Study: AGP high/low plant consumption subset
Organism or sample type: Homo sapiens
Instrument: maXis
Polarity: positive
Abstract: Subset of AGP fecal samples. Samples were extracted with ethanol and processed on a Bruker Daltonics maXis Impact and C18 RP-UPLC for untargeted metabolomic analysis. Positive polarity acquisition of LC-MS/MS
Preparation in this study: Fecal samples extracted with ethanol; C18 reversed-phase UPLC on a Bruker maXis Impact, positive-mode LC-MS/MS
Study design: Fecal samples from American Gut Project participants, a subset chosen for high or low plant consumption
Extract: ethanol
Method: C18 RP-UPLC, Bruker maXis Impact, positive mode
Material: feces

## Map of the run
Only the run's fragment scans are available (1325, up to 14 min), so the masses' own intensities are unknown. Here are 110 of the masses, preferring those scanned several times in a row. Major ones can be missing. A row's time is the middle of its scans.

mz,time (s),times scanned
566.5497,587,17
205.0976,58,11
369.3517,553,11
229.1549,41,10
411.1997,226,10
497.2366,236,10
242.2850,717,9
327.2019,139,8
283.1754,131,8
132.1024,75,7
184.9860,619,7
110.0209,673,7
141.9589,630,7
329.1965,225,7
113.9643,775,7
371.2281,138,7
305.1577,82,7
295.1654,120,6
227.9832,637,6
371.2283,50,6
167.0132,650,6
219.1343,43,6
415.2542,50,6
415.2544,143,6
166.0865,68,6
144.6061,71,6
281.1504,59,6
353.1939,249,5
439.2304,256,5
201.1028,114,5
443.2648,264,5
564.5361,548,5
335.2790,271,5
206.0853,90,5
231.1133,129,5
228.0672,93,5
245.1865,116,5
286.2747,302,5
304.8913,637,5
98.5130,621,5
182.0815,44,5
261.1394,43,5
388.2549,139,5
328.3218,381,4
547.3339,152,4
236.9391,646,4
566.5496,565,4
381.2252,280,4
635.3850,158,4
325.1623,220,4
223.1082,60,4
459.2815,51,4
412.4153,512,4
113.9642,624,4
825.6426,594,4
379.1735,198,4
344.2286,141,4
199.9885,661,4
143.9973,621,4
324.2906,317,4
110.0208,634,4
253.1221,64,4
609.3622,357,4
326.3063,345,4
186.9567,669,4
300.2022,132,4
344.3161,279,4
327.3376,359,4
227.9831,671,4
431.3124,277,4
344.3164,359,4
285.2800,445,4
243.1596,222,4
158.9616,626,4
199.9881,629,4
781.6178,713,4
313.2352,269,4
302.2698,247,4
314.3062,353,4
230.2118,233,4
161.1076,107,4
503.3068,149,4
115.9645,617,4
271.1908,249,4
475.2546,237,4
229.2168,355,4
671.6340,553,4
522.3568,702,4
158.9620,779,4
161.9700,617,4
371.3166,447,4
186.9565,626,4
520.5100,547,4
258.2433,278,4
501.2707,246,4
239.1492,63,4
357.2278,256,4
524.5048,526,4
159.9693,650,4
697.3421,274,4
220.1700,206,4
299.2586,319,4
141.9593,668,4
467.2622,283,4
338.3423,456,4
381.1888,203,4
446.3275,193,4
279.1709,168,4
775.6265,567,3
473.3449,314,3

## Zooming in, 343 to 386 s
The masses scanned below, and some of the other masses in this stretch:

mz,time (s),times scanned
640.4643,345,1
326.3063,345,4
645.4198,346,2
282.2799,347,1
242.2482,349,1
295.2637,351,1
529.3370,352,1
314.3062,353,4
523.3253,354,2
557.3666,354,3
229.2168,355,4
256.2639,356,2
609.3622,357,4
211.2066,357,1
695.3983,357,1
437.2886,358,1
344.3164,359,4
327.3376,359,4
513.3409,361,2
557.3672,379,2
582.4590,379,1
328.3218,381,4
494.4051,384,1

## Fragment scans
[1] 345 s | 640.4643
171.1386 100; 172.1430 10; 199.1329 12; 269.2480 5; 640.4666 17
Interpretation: C32H66NO11+; most likely C32H62O11 as [M+NH4]+. No structure assigned. (p = 0.94). Likely class: Fatty Acyls.
Ranked candidates for C32H62O11 [M+NH4]+:
  CCCCCCCC(=O)OCCOCCOCCOCCOCCOCCOCCOCCOC(=O)CCCCCCC (49%)
  CCCCCCCC(=O)OCCOCCOCCOCCOCCOCCOCCOCCOC(=O)C(CC)CCCC (5%)
  something else (46%)

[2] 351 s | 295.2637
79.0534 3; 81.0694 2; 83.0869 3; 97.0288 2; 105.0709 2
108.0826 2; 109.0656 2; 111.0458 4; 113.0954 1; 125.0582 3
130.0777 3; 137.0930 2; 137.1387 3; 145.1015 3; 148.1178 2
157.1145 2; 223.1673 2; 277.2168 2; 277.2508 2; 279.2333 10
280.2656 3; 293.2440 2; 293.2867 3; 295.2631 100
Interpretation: Best ion formula, uncertain: C19H35O2+.

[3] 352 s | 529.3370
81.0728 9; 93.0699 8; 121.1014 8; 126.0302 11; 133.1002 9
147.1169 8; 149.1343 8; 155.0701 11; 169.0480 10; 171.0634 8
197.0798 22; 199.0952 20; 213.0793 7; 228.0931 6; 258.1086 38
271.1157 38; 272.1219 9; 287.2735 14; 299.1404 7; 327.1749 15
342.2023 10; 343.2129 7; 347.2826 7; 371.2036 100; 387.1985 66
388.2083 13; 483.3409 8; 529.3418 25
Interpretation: Fragments with one fitting formula: 147.1169 C11H15+, 121.1014 C9H13+, 93.0699 C7H9+.

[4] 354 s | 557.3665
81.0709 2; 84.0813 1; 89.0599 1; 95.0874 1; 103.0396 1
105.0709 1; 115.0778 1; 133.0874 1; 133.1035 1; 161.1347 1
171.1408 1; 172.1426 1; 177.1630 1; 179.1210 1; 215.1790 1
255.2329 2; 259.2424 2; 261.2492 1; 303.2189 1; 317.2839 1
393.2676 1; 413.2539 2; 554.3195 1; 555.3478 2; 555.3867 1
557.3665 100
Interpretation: Fragments with one fitting formula: 103.0396 C4H7O3+, 89.0599 C4H9O2+, 84.0813 C5H10N+. Commonly read as 89.0599 (polyethylene glycol unit), 84.0813 (lysine or pipecolate immonium), though other structures fit.

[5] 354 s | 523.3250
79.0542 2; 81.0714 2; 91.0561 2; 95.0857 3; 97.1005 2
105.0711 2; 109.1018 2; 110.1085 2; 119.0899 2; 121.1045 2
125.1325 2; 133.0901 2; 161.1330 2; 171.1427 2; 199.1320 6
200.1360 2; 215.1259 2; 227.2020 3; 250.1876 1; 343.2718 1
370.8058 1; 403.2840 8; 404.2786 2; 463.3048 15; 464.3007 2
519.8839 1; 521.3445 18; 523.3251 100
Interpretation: Best ion formula, uncertain: C27H48NaO8+. (p = 0.56).
Ranked candidates for C27H48O8 [M+Na]+:
  2,3-diacetyloxypropyl 12-acetyloxyoctadecanoate, CCCCCCC(CCCCCCCCCCC(=O)OCC(COC(C)=O)OC(C)=O)OC(C)=O (39%)
  something else (61%)

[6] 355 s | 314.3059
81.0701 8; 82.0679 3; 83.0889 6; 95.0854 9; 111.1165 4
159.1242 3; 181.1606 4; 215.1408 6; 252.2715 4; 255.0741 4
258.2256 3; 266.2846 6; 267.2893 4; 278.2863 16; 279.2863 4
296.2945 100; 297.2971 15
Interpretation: C19H40NO2+; most likely C19H39NO2 as [M+H]+. No structure assigned. (p = 0.81)

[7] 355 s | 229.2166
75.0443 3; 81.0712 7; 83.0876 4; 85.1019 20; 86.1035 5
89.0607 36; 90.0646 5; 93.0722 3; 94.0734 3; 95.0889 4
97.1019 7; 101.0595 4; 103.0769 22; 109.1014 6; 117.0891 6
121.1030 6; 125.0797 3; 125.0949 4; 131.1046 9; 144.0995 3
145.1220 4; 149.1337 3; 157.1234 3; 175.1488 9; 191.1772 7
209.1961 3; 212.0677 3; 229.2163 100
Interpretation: Composition C14H29O2+; not identified further. This scan alone may not settle the call.

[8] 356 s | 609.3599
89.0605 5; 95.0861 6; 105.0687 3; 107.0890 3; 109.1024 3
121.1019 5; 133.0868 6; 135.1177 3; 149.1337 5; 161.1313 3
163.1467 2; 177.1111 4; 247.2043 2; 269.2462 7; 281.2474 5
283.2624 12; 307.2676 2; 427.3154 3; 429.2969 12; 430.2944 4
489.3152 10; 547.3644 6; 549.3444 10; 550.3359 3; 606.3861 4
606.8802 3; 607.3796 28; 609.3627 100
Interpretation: Mass differences fit C6H12O6 to 429.2969. Fragments with one fitting formula: 135.1177 C10H15+, 133.0868 C6H13O3+, 121.1019 C9H13+, 95.0861 C7H11+, 89.0605 C4H9O2+. Commonly read as 133.0868 (polyethylene glycol unit), 89.0605 (polyethylene glycol unit), though other structures fit.

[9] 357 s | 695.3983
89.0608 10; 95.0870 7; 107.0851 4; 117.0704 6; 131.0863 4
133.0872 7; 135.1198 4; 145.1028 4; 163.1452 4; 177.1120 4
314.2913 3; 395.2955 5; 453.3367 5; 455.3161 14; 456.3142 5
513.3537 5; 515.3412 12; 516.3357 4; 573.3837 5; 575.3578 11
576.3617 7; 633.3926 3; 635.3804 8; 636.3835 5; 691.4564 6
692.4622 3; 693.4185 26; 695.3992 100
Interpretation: Fragments with one fitting formula: 131.0863 C10H11+, 117.0704 C9H9+, 107.0851 C8H11+.

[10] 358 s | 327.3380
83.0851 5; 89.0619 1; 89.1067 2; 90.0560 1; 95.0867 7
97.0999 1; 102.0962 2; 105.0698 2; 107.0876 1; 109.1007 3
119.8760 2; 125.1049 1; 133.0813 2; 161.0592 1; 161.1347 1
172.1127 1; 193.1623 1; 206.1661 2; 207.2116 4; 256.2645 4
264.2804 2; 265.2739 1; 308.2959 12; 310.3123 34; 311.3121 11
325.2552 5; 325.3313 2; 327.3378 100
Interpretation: C20H43N2O+; most likely C20H42N2O as [M+H]+. No structure assigned. (p = 0.94).
Ranked candidates for C20H42N2O [M+H]+:
  N-(2-aminoethyl)octadecanamide, CCCCCCCCCCCCCCCCCC(=O)NCCN (13%)
  palmitoylputrescine, CCCCCCCCCCCCCCCC(=O)NCCCCN (10%)
  4-amino-N-hexadecylbutanamide, CCCCCCCCCCCCCCCCNC(=O)CCCN (5%)
  something else (72%)

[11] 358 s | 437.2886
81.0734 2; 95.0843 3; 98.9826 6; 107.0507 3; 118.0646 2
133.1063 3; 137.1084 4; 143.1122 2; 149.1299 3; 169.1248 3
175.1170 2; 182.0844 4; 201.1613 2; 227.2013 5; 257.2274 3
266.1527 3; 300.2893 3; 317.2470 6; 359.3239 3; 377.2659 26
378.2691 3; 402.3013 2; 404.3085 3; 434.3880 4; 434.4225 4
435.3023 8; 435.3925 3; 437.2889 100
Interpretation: Best ion formula, uncertain: C23H42NaO6+. This scan alone may not settle the call.

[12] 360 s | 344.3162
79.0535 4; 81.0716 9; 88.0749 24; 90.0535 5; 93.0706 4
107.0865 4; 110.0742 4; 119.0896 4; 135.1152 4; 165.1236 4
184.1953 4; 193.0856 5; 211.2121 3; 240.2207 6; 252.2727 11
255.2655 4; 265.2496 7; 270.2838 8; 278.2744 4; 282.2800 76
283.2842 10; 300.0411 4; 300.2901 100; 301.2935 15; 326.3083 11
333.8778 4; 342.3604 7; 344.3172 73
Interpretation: Best ion formula, uncertain: C20H42NO3+. This scan alone may not settle the call. (p = 0.88)

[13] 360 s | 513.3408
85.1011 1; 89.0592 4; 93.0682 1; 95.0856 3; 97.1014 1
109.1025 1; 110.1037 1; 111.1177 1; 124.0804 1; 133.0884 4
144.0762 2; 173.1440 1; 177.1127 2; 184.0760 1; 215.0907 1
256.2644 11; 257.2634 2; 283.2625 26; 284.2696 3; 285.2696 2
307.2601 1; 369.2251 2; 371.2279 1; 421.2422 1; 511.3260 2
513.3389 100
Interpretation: Tentatively CCCCCCCCCCCCCCCC(=O)OCCOCCOCCOCCOCC(=O)O or a related isomer (C26H50O8, [M+Na]+). This ion alone may not settle the call. (p = 0.61)

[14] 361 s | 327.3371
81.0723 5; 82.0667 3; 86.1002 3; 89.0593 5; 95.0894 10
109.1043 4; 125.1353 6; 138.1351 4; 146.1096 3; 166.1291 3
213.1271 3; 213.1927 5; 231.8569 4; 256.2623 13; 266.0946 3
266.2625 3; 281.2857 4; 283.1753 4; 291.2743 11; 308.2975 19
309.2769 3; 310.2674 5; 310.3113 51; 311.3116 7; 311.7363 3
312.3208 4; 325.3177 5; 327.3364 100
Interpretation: C20H43N2O+; most likely C20H42N2O as [M+H]+. No structure assigned.

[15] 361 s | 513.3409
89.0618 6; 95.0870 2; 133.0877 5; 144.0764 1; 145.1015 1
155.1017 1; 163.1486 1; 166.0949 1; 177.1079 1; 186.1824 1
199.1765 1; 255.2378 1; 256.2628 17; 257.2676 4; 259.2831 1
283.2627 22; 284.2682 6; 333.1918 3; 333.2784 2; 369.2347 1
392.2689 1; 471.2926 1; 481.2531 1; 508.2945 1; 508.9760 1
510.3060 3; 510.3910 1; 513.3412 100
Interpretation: Composition C26H50NaO8+; not identified further. This ion alone may not settle the call.

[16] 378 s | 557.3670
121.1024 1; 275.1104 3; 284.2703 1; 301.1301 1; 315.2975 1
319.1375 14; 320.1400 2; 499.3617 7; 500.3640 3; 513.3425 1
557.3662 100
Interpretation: [M+Na]+ of C28H54O9; probably CCCCCCCCCCCCCCCC(=O)OCCOCCOCCOCCOCCOCC(=O)O or a near isomer. (p = 0.74)

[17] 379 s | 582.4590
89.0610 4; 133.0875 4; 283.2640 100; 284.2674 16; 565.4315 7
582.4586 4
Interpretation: [M+NH4]+ of C30H60O9; probably CCCCCCCCCCCCCCCC(=O)OCCOCCOCCOCCOCCOCCOCCO or a near isomer. (p = 0.75) Likely class: Fatty Acyls.

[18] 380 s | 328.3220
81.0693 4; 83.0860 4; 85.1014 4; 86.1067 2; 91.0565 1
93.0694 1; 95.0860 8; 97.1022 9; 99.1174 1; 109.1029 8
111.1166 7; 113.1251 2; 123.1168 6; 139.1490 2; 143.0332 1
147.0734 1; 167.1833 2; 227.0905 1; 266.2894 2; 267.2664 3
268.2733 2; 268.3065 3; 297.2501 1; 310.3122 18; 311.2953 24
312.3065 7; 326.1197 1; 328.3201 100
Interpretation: [M+H]+ of C20H41NO2; probably NAE 18:0, CCCCCCCCCCCCCCCCCC(=O)NCCO or a near isomer. (p = 0.88).
Ranked candidates for C20H41NO2 [M+H]+:
  NAE 18:0, CCCCCCCCCCCCCCCCCC(=O)NCCO (36%)
  something else (64%)

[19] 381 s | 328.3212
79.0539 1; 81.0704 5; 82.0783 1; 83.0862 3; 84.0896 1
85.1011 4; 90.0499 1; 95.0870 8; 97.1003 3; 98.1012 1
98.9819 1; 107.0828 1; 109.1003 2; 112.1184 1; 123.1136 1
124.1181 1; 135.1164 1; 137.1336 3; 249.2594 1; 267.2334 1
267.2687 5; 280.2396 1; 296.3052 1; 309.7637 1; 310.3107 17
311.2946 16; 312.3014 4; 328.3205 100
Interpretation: Tentatively NAE 18:0, CCCCCCCCCCCCCCCCCC(=O)NCCO or a related isomer (C20H41NO2, [M+H]+). (p = 0.56) Likely class: Organonitrogen compounds.

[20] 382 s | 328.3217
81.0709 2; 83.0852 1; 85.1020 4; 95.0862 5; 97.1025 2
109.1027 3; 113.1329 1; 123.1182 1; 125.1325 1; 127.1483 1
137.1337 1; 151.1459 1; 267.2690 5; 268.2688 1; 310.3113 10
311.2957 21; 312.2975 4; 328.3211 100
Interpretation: [M+H]+ of C20H41NO2; probably NAE 18:0, CCCCCCCCCCCCCCCCCC(=O)NCCO or a near isomer. (p = 0.81) Likely class: Organonitrogen compounds.

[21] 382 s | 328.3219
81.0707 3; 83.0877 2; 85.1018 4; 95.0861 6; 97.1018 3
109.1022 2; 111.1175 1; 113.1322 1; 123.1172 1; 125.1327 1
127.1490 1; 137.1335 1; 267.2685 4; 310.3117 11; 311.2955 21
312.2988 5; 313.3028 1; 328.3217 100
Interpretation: [M+H]+ of C20H41NO2; probably NAE 18:0, CCCCCCCCCCCCCCCCCC(=O)NCCO or a near isomer. (p = 0.81) Likely class: Organonitrogen compounds.

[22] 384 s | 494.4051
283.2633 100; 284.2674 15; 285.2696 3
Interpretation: C26H56NO7+; most likely C26H52O7 as [M+NH4]+. No structure assigned. Some main peaks are unassigned, so the spectrum may be mixed.

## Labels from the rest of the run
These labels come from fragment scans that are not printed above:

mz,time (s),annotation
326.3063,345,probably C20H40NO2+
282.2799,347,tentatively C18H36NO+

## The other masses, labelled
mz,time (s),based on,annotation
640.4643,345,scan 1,probably C32H62O11 [M+NH4]+
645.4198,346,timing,probably [M+Na]+ of the molecule that gives 640.4643 (C32H62O11)
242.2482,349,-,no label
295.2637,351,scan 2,tentatively C19H35O2+
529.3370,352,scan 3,no label
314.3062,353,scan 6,probably C19H39NO2 [M+H]+
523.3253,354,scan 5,tentatively C27H48NaO8+
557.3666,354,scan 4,no label
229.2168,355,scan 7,probably C14H29O2+
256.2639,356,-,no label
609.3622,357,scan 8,no label
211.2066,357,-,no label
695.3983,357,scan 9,no label
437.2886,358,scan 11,tentatively C23H42NaO6+
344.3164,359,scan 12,tentatively C20H42NO3+
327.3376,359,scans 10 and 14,probably C20H42N2O [M+H]+
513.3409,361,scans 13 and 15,"tentatively CCCCCCCCCCCCCCCC(=O)OCCOCCOCCOCCOCC(=O)O or an isomer, C26H50O8 [M+Na]+, usually a lab contaminant"
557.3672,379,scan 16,"likely CCCCCCCCCCCCCCCC(=O)OCCOCCOCCOCCOCCOCC(=O)O or an isomer, C28H54O9 [M+Na]+, usually a lab contaminant"
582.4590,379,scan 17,"likely CCCCCCCCCCCCCCCC(=O)OCCOCCOCCOCCOCCOCCOCCO or an isomer, C30H60O9 [M+NH4]+, usually a lab contaminant"
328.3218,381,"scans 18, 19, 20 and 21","likely NAE 18:0 or an isomer, C20H41NO2 [M+H]+"
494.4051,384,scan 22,probably C26H52O7 [M+NH4]+ (the spectrum may be mixed)

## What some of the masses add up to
- At 345 s, 2 masses probably come from one molecule, C32H62O11: 640.4643 [M+NH4]+ and 645.4198 [M+Na]+.